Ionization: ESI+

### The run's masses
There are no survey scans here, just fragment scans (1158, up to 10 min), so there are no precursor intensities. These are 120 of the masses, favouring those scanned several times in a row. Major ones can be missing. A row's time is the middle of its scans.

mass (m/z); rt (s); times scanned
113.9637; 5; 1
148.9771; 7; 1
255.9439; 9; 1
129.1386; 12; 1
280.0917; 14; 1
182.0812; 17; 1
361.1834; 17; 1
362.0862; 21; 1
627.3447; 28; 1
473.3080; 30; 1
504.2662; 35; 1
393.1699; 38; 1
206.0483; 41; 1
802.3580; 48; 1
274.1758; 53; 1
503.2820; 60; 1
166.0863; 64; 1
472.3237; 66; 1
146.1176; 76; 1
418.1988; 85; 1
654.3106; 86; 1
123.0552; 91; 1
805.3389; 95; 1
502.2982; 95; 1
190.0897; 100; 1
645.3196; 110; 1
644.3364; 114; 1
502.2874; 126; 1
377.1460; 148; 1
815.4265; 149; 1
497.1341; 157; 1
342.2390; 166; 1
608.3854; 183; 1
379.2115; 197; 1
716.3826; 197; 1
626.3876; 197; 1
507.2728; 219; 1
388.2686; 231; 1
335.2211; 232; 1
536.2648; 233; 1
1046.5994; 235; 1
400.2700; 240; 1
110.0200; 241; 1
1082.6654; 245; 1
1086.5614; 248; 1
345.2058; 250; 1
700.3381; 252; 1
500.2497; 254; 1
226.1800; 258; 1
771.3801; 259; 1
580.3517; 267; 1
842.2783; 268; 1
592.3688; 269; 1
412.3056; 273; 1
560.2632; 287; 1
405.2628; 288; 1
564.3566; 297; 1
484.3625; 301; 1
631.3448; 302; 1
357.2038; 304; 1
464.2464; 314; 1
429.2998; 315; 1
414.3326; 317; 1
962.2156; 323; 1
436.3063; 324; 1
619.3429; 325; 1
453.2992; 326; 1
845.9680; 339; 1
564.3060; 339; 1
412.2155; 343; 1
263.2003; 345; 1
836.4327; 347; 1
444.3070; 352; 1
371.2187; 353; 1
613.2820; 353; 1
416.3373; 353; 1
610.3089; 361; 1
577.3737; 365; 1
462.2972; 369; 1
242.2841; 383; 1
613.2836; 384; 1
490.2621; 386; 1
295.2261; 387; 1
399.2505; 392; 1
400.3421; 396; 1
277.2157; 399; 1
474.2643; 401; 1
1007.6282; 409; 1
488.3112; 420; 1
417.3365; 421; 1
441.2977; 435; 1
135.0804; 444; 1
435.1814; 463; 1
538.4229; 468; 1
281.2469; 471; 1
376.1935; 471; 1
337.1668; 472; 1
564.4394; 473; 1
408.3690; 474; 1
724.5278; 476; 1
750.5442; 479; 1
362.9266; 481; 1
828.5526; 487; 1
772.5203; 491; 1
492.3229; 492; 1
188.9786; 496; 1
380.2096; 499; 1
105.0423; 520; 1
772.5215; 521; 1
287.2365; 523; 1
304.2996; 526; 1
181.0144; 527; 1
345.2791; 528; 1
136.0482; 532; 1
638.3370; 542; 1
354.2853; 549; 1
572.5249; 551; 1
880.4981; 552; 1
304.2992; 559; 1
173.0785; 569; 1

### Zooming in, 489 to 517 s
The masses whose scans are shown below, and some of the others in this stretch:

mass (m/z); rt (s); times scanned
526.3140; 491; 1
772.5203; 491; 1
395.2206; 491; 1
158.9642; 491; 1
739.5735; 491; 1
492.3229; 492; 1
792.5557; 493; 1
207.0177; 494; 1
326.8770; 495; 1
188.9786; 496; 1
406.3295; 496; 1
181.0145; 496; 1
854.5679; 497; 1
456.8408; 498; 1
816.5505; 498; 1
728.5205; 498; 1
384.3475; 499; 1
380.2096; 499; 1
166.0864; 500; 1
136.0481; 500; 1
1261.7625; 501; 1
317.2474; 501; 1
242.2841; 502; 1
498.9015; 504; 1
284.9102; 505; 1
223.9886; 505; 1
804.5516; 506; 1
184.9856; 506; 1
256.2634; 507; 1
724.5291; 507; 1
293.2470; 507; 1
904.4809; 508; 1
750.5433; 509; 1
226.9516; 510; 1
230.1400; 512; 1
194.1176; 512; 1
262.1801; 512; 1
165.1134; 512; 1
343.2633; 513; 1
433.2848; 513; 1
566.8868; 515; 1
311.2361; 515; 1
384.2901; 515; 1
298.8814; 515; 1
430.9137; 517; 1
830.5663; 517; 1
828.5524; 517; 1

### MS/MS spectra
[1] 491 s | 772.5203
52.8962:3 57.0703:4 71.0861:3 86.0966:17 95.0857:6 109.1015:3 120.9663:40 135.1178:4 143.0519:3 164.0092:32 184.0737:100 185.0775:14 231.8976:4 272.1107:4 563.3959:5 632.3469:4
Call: Small ions: 95.0857 C7H11+, 86.0966 C5H12N+.

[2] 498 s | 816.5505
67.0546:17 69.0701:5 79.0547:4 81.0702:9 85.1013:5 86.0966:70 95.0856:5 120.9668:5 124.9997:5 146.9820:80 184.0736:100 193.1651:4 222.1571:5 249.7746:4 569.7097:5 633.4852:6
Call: Small ions: 95.0856 C7H11+, 86.0966 C5H12N+, 81.0702 C6H9+, 67.0546 C5H7+.

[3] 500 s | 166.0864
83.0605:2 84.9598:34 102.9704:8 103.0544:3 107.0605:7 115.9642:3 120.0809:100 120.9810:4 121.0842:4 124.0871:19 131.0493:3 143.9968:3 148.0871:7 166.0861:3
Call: [M+H]+ of C9H11NO2, probably Phenylalanine, NC(Cc1ccccc1)C(=O)O. Confidence 0.87. Class: Carboxylic acids and derivatives.
Fragment ions: 120.0809 C8H10N+ phenylalanine immonium | 166.0861 C9H12NO2+ precursor
Ranked candidates for C9H11NO2 [M+H]+: Phenylalanine, NC(Cc1ccccc1)C(=O)O (0.87) | none of these (0.13)

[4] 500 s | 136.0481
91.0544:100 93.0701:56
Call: Best ion formula, uncertain: C4H7N3NaO+. Another ion of the same compound would help confirm this.

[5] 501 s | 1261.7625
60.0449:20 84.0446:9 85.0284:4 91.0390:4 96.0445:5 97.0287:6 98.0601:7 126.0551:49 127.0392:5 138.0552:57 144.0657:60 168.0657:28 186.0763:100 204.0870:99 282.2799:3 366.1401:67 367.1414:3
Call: Small ions: 168.0657 C8H10NO3+, 144.0657 C6H10NO3+, 138.0552 C7H8NO2+, 126.0551 C6H8NO2+, 98.0601 C5H8NO+, 97.0287 C5H5O2+, 96.0445 C5H6NO+, 84.0446 C4H6NO+, 60.0449 C2H6NO+.

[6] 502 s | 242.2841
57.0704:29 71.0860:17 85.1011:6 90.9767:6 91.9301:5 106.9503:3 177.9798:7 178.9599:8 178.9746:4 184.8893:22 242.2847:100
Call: Composition C16H36N+; not identified further. This scan alone may not settle the call.

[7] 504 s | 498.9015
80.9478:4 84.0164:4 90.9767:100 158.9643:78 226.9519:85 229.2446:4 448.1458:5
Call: Likely salt cluster ion. Confidence 0.96.

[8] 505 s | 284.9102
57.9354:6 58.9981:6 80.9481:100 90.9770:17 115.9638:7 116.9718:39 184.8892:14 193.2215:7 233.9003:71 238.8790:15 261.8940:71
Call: Likely inorganic or metal-containing ion. Confidence 0.80.

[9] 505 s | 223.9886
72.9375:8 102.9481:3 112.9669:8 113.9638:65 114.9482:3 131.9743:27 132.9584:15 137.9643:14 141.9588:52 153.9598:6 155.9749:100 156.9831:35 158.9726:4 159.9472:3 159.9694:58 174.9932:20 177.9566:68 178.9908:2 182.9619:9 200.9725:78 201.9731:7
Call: Likely inorganic or metal-containing ion. Confidence 0.80.

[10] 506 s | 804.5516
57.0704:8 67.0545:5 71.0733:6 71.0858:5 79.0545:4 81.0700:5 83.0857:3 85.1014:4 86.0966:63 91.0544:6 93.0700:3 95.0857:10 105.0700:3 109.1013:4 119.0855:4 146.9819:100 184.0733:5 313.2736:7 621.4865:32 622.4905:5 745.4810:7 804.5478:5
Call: Tentatively the lipid PC 36:4 (C44H80NO8P, [M+Na]+). Confidence 0.59.
Fragment ions: 57.0704 C4H9+ | 67.0545 C5H7+ | 71.0858 C5H11+ | 81.0700 C6H9+ | 86.0966 C5H12N+ | 91.0544 C7H7+ | 95.0857 C7H11+ | 109.1013 C8H13+ | 146.9819 C2H5NaO4P+ | 313.2736 C19H37O3+ | 745.4810 C41H71NaO8P+ | 804.5478 C44H80NNaO8P+ precursor

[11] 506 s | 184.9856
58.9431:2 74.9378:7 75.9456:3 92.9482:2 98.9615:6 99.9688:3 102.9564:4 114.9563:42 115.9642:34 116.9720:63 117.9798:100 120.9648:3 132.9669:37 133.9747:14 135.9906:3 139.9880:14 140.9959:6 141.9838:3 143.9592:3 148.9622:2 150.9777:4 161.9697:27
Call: Likely inorganic or metal-containing ion. Confidence 0.80.

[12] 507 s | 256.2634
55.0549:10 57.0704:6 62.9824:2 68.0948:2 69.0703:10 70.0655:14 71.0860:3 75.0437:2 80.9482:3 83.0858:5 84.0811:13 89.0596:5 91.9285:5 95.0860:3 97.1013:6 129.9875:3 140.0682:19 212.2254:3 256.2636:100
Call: Composition C16H34NO+; not identified further. Confidence 0.93.
Fragment ions: 55.0549 C4H7+ | 57.0704 C4H9+ | 69.0703 C5H9+ | 70.0655 C4H8N+ | 71.0860 C5H11+ | 83.0858 C6H11+ | 84.0811 C5H10N+ | 95.0860 C7H11+ | 97.1013 C7H13+ | 256.2636 C16H34NO+ precursor

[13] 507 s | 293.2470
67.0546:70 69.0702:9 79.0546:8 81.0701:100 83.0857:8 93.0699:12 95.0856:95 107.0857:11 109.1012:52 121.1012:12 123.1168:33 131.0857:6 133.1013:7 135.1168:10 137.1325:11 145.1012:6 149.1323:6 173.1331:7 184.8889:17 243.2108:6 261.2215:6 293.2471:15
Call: Tentatively the lipid FA 18:3 methyl ester (C19H32O2, [M+H]+). Confidence 0.84.
Fragment ions: 67.0546 C5H7+ | 69.0702 C5H9+ | 79.0546 C6H7+ | 81.0701 C6H9+ | 83.0857 C6H11+ | 93.0699 C7H9+ | 95.0856 C7H11+ | 107.0857 C8H11+ | 109.1012 C8H13+ | 121.1012 C9H13+ | 123.1168 C9H15+ | 131.0857 C10H11+ | 133.1013 C10H13+ | 135.1168 C10H15+ | 137.1325 C10H17+ | 145.1012 C11H13+ | 149.1323 C11H17+ | 243.2108 C18H27+ | 261.2215 C18H29O+ | 293.2471 C19H33O2+ precursor

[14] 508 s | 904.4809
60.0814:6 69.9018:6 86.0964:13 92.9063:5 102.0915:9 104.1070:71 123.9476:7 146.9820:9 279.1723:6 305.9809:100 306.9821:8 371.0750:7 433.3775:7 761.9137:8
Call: Small ions: 104.1070 C5H14NO+, 102.0915 C5H12NO+, 86.0964 C5H12N+, 60.0814 C3H10N+. Possible markers: 104.1070 (choline).

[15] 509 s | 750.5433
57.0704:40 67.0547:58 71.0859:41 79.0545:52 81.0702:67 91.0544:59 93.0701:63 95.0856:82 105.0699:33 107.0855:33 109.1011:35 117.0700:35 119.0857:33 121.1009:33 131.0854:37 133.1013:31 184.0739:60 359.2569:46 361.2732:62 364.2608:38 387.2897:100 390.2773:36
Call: Best ion formula, uncertain: C43H77NO7P+. This scan alone may not settle the call. Confidence 0.86.
Fragment ions: 57.0704 C4H9+ | 67.0547 C5H7+ | 71.0859 C5H11+ | 79.0545 C6H7+ | 81.0702 C6H9+ | 91.0544 C7H7+ | 93.0701 C7H9+ | 95.0856 C7H11+ | 105.0699 C8H9+ | 107.0855 C8H11+ | 109.1011 C8H13+ | 117.0700 C9H9+ | 119.0857 C9H11+ | 121.1009 C9H13+ | 131.0854 C10H11+ | 133.1013 C10H13+ | 184.0739 C5H15NO4P+ | 359.2569 C23H35O3+ | 361.2732 C23H37O3+ | 364.2608 C18H39NO4P+ | 387.2897 C25H39O3+ | 390.2773 C20H41NO4P+

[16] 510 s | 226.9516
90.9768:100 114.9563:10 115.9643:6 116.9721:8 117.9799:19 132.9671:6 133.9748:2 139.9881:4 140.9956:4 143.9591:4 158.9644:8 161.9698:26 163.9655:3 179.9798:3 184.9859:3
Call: Likely salt cluster ion. Confidence 0.80.

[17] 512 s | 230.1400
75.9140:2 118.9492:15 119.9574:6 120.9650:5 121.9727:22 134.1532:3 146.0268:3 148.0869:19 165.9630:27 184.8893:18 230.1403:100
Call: Best ion formula, uncertain: C12H16N5+. Another ion of the same compound would help confirm this.

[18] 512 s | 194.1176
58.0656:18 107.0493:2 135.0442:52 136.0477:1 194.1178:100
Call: Tentatively (4-carboxyphenyl)methyl-trimethylazanium, C[N+](C)(C)Cc1ccc(C(=O)O)cc1 (C11H16NO2, [M]+). Confidence 0.58.
Fragment ions: 58.0656 C3H8N+ | 107.0493 C7H7O+ | 135.0442 C8H7O2+ | 194.1178 C11H16NO2+ precursor
Ranked candidates for C11H16NO2 [M]+: (4-carboxyphenyl)methyl-trimethylazanium, C[N+](C)(C)Cc1ccc(C(=O)O)cc1 (0.58) | (3-carboxyphenyl)methyl-trimethylazanium, C[N+](C)(C)Cc1cccc(C(=O)O)c1 (0.06) | none of these (0.36)

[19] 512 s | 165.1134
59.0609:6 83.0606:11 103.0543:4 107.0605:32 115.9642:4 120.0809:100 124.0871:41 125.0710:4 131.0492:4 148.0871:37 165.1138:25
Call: Composition C8H13N4+; not identified further. Confidence 1.00.
Fragment ions: 59.0609 C2H7N2+ | 83.0606 C4H7N2+ | 107.0605 C6H7N2+ | 124.0871 C6H10N3+ | 148.0871 C8H10N3+ | 165.1138 C8H13N4+ precursor

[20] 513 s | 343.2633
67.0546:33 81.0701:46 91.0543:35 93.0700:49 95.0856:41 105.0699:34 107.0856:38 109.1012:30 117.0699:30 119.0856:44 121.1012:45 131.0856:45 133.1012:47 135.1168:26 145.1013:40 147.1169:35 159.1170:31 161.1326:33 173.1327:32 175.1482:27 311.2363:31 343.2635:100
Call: Tentatively the lipid FA 22:6 methyl ester (C23H34O2, [M+H]+). Confidence 0.55.
Fragment ions: 67.0546 C5H7+ | 81.0701 C6H9+ | 91.0543 C7H7+ | 93.0700 C7H9+ | 95.0856 C7H11+ | 105.0699 C8H9+ | 107.0856 C8H11+ | 109.1012 C8H13+ | 117.0699 C9H9+ | 119.0856 C9H11+ | 121.1012 C9H13+ | 131.0856 C10H11+ | 133.1012 C10H13+ | 135.1168 C10H15+ | 145.1013 C11H13+ | 147.1169 C11H15+ | 159.1170 C12H15+ | 161.1326 C12H17+ | 173.1327 C13H17+ | 175.1482 C13H19+ | 311.2363 C22H31O+ | 343.2635 C23H35O2+ precursor

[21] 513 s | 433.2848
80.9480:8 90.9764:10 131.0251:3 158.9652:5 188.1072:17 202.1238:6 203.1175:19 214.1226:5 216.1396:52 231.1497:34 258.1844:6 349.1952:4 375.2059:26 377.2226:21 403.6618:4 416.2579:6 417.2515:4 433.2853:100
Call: Composition C28H37N2O2+; not identified further. Confidence 0.99. Class: Quinolines and derivatives.
Fragment ions: 188.1072 C12H14NO+ | 203.1175 C12H15N2O+ | 214.1226 C14H16NO+ | 231.1497 C14H19N2O+ | 258.1844 C17H24NO+ | 375.2059 C24H27N2O2+ | 377.2226 C24H29N2O2+ | 416.2579 C28H34NO2+ | 433.2853 C28H37N2O2+ precursor

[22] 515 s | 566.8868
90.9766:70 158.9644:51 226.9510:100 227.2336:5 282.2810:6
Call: Likely salt cluster ion. Confidence 0.80.

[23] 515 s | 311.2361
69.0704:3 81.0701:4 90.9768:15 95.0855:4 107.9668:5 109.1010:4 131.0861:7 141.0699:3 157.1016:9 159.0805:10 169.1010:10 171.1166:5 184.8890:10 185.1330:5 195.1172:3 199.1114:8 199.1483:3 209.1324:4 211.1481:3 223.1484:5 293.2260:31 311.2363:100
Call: Best ion formula, uncertain: C22H31O+. This scan alone may not settle the call. Confidence 0.90.
Fragment ions: 69.0704 C5H9+ | 81.0701 C6H9+ | 95.0855 C7H11+ | 109.1010 C8H13+ | 131.0861 C10H11+ | 141.0699 C11H9+ | 157.1016 C12H13+ | 159.0805 C11H11O+ | 169.1010 C13H13+ | 171.1166 C13H15+ | 185.1330 C14H17+ | 195.1172 C15H15+ | 199.1114 C14H15O+ | 199.1483 C15H19+ | 209.1324 C16H17+ | 211.1481 C16H19+ | 223.1484 C17H19+ | 293.2260 C22H29+ | 311.2363 C22H31O+ precursor

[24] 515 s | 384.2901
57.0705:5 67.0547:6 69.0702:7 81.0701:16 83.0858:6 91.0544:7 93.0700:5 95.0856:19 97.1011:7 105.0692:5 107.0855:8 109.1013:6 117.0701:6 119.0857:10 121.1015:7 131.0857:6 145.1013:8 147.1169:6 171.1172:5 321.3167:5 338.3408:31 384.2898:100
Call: Best ion formula, uncertain: C25H38NO2+. Another ion of the same compound would help confirm this. Confidence 0.76.
Fragment ions: 57.0705 C4H9+ | 67.0547 C5H7+ | 69.0702 C5H9+ | 81.0701 C6H9+ | 83.0858 C6H11+ | 91.0544 C7H7+ | 93.0700 C7H9+ | 95.0856 C7H11+ | 97.1011 C7H13+ | 105.0692 C8H9+ | 107.0855 C8H11+ | 109.1013 C8H13+ | 117.0701 C9H9+ | 119.0857 C9H11+ | 121.1015 C9H13+ | 131.0857 C10H11+ | 145.1013 C11H13+ | 147.1169 C11H15+ | 171.1172 C13H15+ | 384.2898 C25H38NO2+ precursor

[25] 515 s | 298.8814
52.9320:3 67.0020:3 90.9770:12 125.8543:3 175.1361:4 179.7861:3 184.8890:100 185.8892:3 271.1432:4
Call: Likely inorganic or metal-containing ion. Confidence 0.80.

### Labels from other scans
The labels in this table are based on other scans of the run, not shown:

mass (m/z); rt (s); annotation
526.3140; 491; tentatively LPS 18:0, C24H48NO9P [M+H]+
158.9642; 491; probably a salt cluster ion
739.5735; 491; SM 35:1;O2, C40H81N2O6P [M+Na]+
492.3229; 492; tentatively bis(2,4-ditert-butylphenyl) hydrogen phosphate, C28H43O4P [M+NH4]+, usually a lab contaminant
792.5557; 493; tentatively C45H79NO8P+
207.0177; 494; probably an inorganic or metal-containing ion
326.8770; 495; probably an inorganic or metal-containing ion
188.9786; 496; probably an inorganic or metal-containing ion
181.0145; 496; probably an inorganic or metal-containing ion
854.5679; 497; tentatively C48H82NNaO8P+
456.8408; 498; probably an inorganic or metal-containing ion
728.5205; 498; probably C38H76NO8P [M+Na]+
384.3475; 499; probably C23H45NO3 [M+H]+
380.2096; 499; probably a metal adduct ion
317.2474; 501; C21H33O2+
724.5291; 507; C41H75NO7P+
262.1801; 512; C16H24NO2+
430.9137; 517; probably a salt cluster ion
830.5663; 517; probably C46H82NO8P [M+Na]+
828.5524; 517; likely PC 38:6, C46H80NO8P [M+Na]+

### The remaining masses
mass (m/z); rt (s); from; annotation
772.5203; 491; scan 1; not assigned
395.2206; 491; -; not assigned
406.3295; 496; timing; probably [M+Na]+ of the molecule that gives 384.3475 (C23H45NO3)
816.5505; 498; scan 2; not assigned
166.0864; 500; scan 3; likely Phenylalanine, C9H11NO2 [M+H]+
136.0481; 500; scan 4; tentatively C4H7N3NaO+
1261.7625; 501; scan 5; not assigned
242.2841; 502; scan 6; probably C16H36N+
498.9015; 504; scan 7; probably a salt cluster ion
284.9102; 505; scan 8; probably an inorganic or metal-containing ion
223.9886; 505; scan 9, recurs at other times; probably an inorganic or metal-containing ion (perhaps background, or a peak's tail)
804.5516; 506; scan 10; tentatively PC 36:4, C44H80NO8P [M+Na]+
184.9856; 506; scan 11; probably an inorganic or metal-containing ion
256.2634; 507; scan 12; C16H34NO+
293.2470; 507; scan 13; tentatively FA 18:3 methyl ester, C19H32O2 [M+H]+
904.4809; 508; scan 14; not assigned
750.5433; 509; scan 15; tentatively C43H77NO7P+
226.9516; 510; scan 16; probably a salt cluster ion
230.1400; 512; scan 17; tentatively C12H16N5+
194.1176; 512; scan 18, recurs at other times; tentatively (4-carboxyphenyl)methyl-trimethylazanium, C11H16NO2 [M]+, usually a lab contaminant (perhaps background, or a peak's tail)
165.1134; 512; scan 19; C8H13N4+
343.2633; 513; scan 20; tentatively FA 22:6 methyl ester, C23H34O2 [M+H]+
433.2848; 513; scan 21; C28H37N2O2+
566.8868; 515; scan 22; probably a salt cluster ion
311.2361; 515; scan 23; tentatively C22H31O+
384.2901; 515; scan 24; tentatively C25H38NO2+
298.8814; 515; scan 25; probably an inorganic or metal-containing ion

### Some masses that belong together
- At 499 s, 2 masses probably come from one molecule, C23H45NO3: 384.3475 [M+H]+ and 406.3295 [M+Na]+.